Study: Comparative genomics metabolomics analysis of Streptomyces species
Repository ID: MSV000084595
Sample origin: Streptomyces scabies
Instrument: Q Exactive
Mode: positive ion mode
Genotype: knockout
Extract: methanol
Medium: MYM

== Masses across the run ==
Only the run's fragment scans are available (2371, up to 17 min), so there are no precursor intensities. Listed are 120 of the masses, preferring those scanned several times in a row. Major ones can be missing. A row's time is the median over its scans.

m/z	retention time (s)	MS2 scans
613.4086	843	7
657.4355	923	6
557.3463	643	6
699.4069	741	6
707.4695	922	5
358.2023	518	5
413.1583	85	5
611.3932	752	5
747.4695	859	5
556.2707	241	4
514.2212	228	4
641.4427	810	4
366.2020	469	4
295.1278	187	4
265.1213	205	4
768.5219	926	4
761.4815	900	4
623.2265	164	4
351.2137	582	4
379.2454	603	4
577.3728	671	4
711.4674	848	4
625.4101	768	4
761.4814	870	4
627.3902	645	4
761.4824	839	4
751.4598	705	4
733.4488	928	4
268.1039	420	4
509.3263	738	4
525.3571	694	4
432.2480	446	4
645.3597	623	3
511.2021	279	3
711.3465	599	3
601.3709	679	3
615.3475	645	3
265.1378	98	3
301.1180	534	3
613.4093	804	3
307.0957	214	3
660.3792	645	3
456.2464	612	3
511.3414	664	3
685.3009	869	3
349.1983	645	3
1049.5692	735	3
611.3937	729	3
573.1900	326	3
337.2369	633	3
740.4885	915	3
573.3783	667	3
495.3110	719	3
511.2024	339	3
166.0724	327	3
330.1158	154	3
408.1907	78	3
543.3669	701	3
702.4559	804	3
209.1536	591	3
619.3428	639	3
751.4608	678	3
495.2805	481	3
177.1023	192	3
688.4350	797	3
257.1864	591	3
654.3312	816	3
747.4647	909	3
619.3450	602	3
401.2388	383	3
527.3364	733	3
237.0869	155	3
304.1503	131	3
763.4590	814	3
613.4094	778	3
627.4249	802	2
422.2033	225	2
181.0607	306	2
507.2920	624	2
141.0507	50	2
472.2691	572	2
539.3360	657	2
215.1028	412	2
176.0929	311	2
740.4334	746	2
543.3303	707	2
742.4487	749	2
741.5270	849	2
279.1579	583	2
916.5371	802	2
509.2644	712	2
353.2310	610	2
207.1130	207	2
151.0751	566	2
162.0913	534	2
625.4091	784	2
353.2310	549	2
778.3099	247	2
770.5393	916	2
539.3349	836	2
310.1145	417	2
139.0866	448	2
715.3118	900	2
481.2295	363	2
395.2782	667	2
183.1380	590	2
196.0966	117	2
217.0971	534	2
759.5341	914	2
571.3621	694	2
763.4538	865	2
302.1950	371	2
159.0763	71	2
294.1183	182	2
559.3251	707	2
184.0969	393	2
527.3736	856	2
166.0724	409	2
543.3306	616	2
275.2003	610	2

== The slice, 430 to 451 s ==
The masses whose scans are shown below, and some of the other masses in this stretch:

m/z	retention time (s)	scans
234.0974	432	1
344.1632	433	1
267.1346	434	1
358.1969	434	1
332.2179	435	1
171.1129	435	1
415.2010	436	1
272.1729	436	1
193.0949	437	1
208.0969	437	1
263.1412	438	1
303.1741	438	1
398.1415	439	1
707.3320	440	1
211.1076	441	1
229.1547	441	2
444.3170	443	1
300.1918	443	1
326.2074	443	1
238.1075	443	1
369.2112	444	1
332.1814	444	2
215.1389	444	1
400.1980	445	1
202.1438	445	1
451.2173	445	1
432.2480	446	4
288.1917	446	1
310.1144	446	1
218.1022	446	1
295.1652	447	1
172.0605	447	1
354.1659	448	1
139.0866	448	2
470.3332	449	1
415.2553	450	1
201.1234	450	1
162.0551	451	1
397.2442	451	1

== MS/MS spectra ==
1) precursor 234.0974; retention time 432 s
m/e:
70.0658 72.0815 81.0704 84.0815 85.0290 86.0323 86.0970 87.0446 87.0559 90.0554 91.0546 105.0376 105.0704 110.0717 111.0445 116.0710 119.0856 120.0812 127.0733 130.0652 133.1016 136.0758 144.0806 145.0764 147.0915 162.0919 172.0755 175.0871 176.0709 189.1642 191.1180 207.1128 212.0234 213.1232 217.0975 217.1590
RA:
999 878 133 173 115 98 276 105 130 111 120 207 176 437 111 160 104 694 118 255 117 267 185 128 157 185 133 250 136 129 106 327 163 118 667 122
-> Best ion formula, uncertain: C9H16NO6+. Confidence 0.58.
Chance of each structure for C9H15NO6 [M+H]+: 3-[bis(2-carboxyethyl)amino]propanoic acid, O=C(O)CCN(CCC(=O)O)CCC(=O)O (0.10); not listed (0.90)
Peak assignments: 70.0658 C4H8N+; 72.0815 C4H10N+; 81.0704 C6H9+; 84.0815 C5H10N+; 85.0290 C4H5O2+; 86.0970 C5H12N+; 87.0446 C4H7O2+; 90.0554 C3H8NO2+; 91.0546 C7H7+; 105.0704 C8H9+; 111.0445 C6H7O2+; 116.0710 C5H10NO2+; 120.0812 C8H10N+; 136.0758 C8H10NO+

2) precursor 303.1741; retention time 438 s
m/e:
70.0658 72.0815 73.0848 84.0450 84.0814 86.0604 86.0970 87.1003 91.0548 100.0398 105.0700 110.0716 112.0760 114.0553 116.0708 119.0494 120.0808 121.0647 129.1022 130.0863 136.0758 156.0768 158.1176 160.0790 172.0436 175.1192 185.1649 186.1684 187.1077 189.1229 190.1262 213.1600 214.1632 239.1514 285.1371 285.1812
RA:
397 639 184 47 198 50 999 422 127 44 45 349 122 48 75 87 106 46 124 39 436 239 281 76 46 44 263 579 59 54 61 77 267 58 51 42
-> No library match. Formula: undetermined. Small ions: 158.1176 C8H16NO2+, 129.1022 C6H13N2O+, 116.0708 C5H10NO2+, 112.0760 C6H10NO+, 91.0548 C7H7+, 86.0970 C5H12N+, 86.0604 C4H8NO+, 84.0814 C5H10N+, 72.0815 C4H10N+. Often a marker: 86.0970 (leucine or isoleucine immonium), 84.0814 (lysine or pipecolate immonium); isomers are possible.

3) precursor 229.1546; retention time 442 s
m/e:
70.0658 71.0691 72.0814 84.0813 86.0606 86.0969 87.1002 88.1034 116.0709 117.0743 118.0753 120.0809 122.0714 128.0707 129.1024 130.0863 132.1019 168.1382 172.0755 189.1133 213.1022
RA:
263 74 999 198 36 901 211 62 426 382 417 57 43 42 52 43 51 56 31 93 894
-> Composition C11H21N2O3+; not identified further. Confidence 0.96. Class: Carboxylic acids and derivatives. May be an in-source fragment.
Peak assignments: 70.0658 C4H8N+; 72.0814 C4H10N+; 84.0813 C5H10N+; 86.0969 C5H12N+; 116.0709 C5H10NO2+; 128.0707 C6H10NO2+; 129.1024 C6H13N2O+; 130.0863 C6H12NO2+ (C5H9NO lost); 132.1019 C6H14NO2+ (C5H7NO lost); 168.1382 C10H18NO+ (CH3NO2 lost)

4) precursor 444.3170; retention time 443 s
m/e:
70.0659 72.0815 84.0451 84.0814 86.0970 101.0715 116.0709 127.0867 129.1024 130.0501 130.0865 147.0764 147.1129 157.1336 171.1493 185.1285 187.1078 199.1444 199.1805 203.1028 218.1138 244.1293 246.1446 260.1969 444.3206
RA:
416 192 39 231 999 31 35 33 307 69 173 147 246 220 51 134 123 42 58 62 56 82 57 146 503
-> Ion C21H42N5O5+, likely [M+H]+ of C21H41N5O5; structure open. Confidence 0.96. Class: Polypeptides.
Peak assignments: 70.0659 C4H8N+; 72.0815 C4H10N+; 84.0814 C5H10N+; 86.0970 C5H12N+; 129.1024 C6H13N2O+; 130.0501 C5H8NO3+; 130.0865 C6H12NO2+; 147.0764 C5H11N2O3+; 147.1129 C6H15N2O2+; 157.1336 C8H17N2O+; 171.1493 C9H19N2O+; 185.1285 C9H17N2O2+; 187.1078 C8H15N2O3+; 199.1444 C10H19N2O2+; 199.1805 C11H23N2O+; 203.1028 C8H15N2O4+; 218.1138 C8H16N3O4+; 244.1293 C10H18N3O4+; 246.1446 C10H20N3O4+; 260.1969 C12H26N3O3+; 444.3206 precursor

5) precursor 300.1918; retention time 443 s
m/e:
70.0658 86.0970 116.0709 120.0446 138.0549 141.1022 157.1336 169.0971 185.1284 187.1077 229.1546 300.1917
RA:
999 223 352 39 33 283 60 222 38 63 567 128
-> Level 3: related to the [M+H]+ ion of diprotin A, CCC(C)C(N)C(=O)N1CCCC1C(=O)NC(C(=O)O)C(C)CC, with -C3H6 (-42.0470 Da). Ion C14H26N3O4+, neutral C14H25N3O4. The link is tentative.
Peak assignments: 70.0658 C4H8N+; 86.0970 C5H12N+; 116.0709 C5H10NO2+; 141.1022 C7H13N2O+; 169.0971 C8H13N2O2+; 187.1077 C8H15N2O3+; 229.1546 C11H21N2O3+ (C3H5NO lost); 300.1917 precursor

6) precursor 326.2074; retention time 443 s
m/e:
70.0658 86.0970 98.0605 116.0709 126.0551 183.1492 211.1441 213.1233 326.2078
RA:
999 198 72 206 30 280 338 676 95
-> [M+H]+ of C16H27N3O4; a weak lead is Ile-Pro-Pro, CCC(C)C(N)C(=O)N1CCCC1C(=O)N1CCCC1C(=O)O or something close to it. Confidence 0.57. Class: Polypeptides.
Peak assignments: 70.0658 C4H8N+; 86.0970 C5H12N+; 98.0605 C5H8NO+; 116.0709 C5H10NO2+; 183.1492 C10H19N2O+; 211.1441 C11H19N2O2+; 213.1233 C10H17N2O3+; 326.2078 precursor

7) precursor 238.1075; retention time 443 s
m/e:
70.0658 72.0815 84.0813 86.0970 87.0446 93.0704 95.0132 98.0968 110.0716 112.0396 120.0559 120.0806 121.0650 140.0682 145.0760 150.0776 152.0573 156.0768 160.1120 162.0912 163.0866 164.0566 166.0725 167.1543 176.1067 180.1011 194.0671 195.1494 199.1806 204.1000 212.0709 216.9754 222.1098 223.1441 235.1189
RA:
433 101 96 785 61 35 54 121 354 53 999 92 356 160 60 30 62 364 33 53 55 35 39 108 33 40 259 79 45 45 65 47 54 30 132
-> Best ion formula, uncertain: C12H16NO4+. This spectrum alone may not be enough to confirm it.

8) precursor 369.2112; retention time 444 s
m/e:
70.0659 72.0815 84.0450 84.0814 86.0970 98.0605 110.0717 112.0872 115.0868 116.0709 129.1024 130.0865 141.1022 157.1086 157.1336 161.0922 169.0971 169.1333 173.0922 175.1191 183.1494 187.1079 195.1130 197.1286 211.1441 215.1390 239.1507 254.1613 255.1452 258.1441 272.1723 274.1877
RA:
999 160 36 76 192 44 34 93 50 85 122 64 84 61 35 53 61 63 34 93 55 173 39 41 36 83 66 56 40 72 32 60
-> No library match. Formula: undetermined. Small ions: 169.0971 C8H13N2O2+, 161.0922 C6H13N2O3+, 157.1086 C6H13N4O+, 141.1022 C7H13N2O+, 130.0865 C6H12NO2+, 129.1024 C6H13N2O+, 116.0709 C5H10NO2+, 115.0868 C5H11N2O+, 112.0872 C5H10N3+, 86.0970 C5H12N+, 84.0814 C5H10N+, 72.0815 C4H10N+. Often a marker: 86.0970 (leucine or isoleucine immonium); isomers are possible.

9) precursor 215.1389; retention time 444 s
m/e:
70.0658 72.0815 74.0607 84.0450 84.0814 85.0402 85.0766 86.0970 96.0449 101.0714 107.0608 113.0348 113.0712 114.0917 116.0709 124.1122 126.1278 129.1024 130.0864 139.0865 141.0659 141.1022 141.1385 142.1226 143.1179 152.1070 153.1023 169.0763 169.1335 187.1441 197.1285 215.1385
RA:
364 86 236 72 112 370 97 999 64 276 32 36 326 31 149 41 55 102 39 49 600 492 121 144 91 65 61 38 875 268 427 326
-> Ion C10H19N2O3+, likely [M+H]+ of C10H18N2O3; structure open. Confidence 0.93.
Chance of each structure for C10H18N2O3 [M+H]+: CC(C)CC1NC(=O)C(C(C)O)NC1=O (0.19); 3-butan-2-yl-6-(1-hydroxyethyl)piperazine-2,5-dione, CCC(C)C1NC(=O)C(C(C)O)NC1=O (in silico) (0.05); not listed (0.76)
Peak assignments: 70.0658 C4H8N+; 72.0815 C4H10N+; 74.0607 C3H8NO+; 84.0450 C4H6NO+; 84.0814 C5H10N+; 85.0402 C3H5N2O+; 85.0766 C4H9N2+; 86.0970 C5H12N+; 96.0449 C5H6NO+; 101.0714 C4H9N2O+; 113.0712 C5H9N2O+; 116.0709 C5H10NO2+ (C5H9NO lost); 124.1122 C8H14N+ (C2H5NO3 lost); 126.1278 C8H16N+ (C2H3NO3 lost); 129.1024 C6H13N2O+ (C4H6O2 lost); 139.0865 C7H11N2O+ (C3H8O2 lost); 141.0659 C6H9N2O2+ (C4H10O lost); 141.1022 C7H13N2O+ (C3H6O2 lost); 141.1385 C8H17N2+ (C2H2O3 lost); 142.1226 C8H16NO+ (C2H3NO2 lost); 143.1179 C7H15N2O+ (C3H4O2 lost); 152.1070 C9H14NO+ (CH5NO2 lost); 153.1023 C8H13N2O+ (C2H6O2 lost); 169.1335 C9H17N2O+ (CH2O2 lost); 187.1441 C9H19N2O2+ (CO lost); 197.1285 C10H17N2O2+ (H2O lost); 215.1385 precursor

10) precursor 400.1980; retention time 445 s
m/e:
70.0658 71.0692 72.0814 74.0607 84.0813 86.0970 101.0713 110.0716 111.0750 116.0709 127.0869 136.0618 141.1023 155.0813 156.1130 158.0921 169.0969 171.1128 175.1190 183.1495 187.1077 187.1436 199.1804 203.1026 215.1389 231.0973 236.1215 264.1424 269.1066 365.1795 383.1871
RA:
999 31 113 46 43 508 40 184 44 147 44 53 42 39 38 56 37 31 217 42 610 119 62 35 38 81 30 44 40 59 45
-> Best ion formula, uncertain: C20H26N5O4+. Confidence 0.58.
Peak assignments: 70.0658 C4H8N+; 72.0814 C4H10N+; 74.0607 C3H8NO+; 84.0813 C5H10N+; 86.0970 C5H12N+; 101.0713 C4H9N2O+; 110.0716 C5H8N3+; 116.0709 C5H10NO2+; 127.0869 C6H11N2O+; 136.0618 C5H6N5+; 141.1023 C7H13N2O+; 158.0921 C6H12N3O2+; 175.1190 C6H15N4O2+; 183.1495 C10H19N2O+; 187.1077 C8H15N2O3+; 187.1436 C9H19N2O2+

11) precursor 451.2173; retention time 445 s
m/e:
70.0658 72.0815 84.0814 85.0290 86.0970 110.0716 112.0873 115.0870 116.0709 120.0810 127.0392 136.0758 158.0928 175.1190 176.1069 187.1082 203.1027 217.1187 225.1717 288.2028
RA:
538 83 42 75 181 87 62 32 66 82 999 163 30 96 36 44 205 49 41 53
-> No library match. Formula: undetermined. Small ions: 136.0758 C8H10NO+, 127.0392 C6H7O3+, 120.0810 C8H10N+, 116.0709 C5H10NO2+, 112.0873 C5H10N3+, 110.0716 C5H8N3+, 86.0970 C5H12N+, 85.0290 C4H5O2+, 72.0815 C4H10N+. Often a marker: 136.0758 (tyrosine immonium), 86.0970 (leucine or isoleucine immonium); isomers are possible.

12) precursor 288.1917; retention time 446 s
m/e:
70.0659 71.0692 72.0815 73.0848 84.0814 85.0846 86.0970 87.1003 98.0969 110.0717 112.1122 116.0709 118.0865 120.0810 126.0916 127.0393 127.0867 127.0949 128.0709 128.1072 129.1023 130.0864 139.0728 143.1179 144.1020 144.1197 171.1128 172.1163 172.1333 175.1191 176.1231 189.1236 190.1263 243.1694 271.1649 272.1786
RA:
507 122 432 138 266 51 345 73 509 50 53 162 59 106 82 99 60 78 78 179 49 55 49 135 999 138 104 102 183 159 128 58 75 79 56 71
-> Ion C13H26N3O4+, likely [M+H]+ of C13H25N3O4; structure open. Confidence 0.83.
Peak assignments: 70.0659 C4H8N+; 72.0815 C4H10N+; 84.0814 C5H10N+; 86.0970 C5H12N+; 98.0969 C6H12N+; 110.0717 C5H8N3+; 112.1122 C7H14N+; 116.0709 C5H10NO2+; 118.0865 C5H12NO2+; 120.0810 C8H10N+; 126.0916 C7H12NO+; 127.0393 C6H7O3+; 127.0867 C6H11N2O+; 128.0709 C6H10NO2+; 128.1072 C7H14NO+; 129.1023 C6H13N2O+; 130.0864 C6H12NO2+; 143.1179 C7H15N2O+; 144.1020 C7H14NO2+; 171.1128 C8H15N2O2+; 172.1333 C9H18NO2+; 189.1236 C8H17N2O3+ (C5H9NO lost); 271.1649 C13H23N2O4+ (NH3 lost)

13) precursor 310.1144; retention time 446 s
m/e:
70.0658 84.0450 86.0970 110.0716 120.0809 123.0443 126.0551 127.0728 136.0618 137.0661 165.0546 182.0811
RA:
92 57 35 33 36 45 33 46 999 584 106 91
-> Ion C12H16N5O5+, likely [M+H]+ of C12H15N5O5; structure open. Confidence 0.97. Class: Purine nucleosides.
Chance of each structure for C12H15N5O5 [M+H]+: CC(=O)OCC1OC(n2cnc3c(N)ncnc32)C(O)C1O (0.21); CC(=O)Nc1ncnc2c1ncn2C1OC(CO)C(O)C1O (0.10); not listed (0.69)
Peak assignments: 70.0658 C4H8N+; 84.0450 C4H6NO+; 123.0443 C7H7O2+; 136.0618 C5H6N5+; 165.0546 C9H9O3+; 182.0811 C9H12NO3+

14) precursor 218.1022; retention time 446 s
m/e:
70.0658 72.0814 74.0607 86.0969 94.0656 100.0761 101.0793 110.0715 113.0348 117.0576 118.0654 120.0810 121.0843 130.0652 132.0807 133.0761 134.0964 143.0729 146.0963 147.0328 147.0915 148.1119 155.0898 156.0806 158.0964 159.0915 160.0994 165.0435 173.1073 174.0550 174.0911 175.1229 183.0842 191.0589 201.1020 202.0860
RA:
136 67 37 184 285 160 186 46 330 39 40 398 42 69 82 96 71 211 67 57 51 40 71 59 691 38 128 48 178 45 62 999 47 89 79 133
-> Best ion formula, uncertain: C9H16NO5+. This ion alone may not settle the call. Much of the strong signal is not assigned to this ion.

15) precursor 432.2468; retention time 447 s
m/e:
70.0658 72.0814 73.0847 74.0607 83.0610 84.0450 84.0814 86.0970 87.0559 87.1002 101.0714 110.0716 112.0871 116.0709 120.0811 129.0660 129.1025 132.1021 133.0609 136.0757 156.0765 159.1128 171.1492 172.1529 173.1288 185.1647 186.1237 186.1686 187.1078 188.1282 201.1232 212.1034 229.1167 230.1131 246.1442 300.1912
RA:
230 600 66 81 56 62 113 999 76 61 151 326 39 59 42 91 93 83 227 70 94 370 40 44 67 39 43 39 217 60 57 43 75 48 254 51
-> Best ion formula, uncertain: C18H34N5O7+. This scan alone may not settle the call. Confidence 0.58.
Peak assignments: 70.0658 C4H8N+; 72.0814 C4H10N+; 74.0607 C3H8NO+; 83.0610 C4H7N2+; 84.0450 C4H6NO+; 84.0814 C5H10N+; 86.0970 C5H12N+; 87.0559 C3H7N2O+; 101.0714 C4H9N2O+; 110.0716 C5H8N3+; 116.0709 C5H10NO2+; 120.0811 C8H10N+; 129.0660 C5H9N2O2+; 129.1025 C6H13N2O+; 132.1021 C6H14NO2+; 133.0609 C4H9N2O3+; 136.0757 C8H10NO+; 156.0765 C6H10N3O2+; 159.1128 C7H15N2O2+; 173.1288 C8H17N2O2+; 186.1237 C8H16N3O2+; 187.1078 C8H15N2O3+; 188.1282 C9H18NO3+; 201.1232 C9H17N2O3+; 212.1034 C9H14N3O3+; 230.1131 C9H16N3O4+

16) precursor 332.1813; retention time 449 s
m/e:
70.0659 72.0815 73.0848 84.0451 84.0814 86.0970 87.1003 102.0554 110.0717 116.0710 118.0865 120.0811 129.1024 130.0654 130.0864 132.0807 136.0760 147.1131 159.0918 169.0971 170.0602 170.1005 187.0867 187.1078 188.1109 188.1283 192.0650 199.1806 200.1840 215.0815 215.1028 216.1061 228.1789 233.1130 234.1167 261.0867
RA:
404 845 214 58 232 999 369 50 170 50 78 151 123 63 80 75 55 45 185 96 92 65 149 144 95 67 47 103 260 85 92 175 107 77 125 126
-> Ion C14H26N3O6+, likely [M+H]+ of C14H25N3O6; structure open. This scan alone may not settle the call. Confidence 0.71.
Peak assignments: 70.0659 C4H8N+; 72.0815 C4H10N+; 84.0451 C4H6NO+; 84.0814 C5H10N+; 86.0970 C5H12N+; 102.0554 C4H8NO2+; 110.0717 C5H8N3+; 116.0710 C5H10NO2+; 118.0865 C5H12NO2+; 120.0811 C8H10N+; 129.1024 C6H13N2O+; 130.0654 C9H8N+; 130.0864 C6H12NO2+; 132.0807 C9H10N+; 136.0760 C8H10NO+; 147.1131 C6H15N2O2+; 159.0918 C10H11N2+; 169.0971 C8H13N2O2+; 170.0602 C11H8NO+; 187.0867 C11H11N2O+; 187.1078 C8H15N2O3+; 188.1283 C9H18NO3+; 199.1806 C11H23N2O+; 215.0815 C12H11N2O2+; 215.1028 C9H15N2O4+; 233.1130 C9H17N2O5+ (C5H9NO lost)

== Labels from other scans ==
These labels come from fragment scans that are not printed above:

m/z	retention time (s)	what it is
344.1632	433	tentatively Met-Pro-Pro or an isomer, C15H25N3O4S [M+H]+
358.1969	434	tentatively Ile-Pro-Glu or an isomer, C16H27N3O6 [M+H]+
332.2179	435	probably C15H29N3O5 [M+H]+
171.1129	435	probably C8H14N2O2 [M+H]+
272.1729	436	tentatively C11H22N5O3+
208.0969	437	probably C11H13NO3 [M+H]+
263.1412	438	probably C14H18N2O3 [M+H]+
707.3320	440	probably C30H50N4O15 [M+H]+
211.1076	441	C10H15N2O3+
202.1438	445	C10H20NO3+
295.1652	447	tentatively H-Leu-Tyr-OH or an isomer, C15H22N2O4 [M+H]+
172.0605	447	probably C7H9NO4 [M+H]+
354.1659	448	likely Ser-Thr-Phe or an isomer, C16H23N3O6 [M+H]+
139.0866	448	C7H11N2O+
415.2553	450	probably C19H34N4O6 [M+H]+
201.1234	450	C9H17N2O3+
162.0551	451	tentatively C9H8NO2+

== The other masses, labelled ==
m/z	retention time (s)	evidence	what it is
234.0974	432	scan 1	tentatively C9H16NO6+
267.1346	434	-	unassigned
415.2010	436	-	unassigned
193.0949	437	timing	probably [M+Na]+ of the molecule that gives 171.1129 (C8H14N2O2)
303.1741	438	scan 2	unassigned
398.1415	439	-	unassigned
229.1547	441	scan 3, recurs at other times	C11H21N2O3+ (perhaps background, or a peak's tail)
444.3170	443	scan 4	probably C21H41N5O5 [M+H]+
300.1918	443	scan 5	probably C14H25N3O4 [M+H]+
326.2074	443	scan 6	tentatively Ile-Pro-Pro or an isomer, C16H27N3O4 [M+H]+
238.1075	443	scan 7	tentatively C12H16NO4+
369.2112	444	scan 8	unassigned
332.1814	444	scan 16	probably C14H25N3O6 [M+H]+
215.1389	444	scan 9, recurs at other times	probably C10H18N2O3 [M+H]+ (perhaps background, or a peak's tail)
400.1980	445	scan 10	tentatively C20H26N5O4+
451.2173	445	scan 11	unassigned
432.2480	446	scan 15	tentatively C18H34N5O7+
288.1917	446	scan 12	probably C13H25N3O4 [M+H]+
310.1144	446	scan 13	probably C12H15N5O5 [M+H]+
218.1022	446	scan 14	tentatively C9H16NO5+ (the spectrum may be mixed)
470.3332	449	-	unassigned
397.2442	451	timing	probably [M+H-H2O]+ of the molecule that gives 415.2553 (C19H34N4O6)

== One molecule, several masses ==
- At 435 s, 2 masses probably come from one molecule, C8H14N2O2: 171.1129 [M+H]+ and 193.0949 [M+Na]+.
- At 450 s, 2 masses probably come from one molecule, C19H34N4O6: 415.2553 [M+H]+ and 397.2442 [M+H-H2O]+.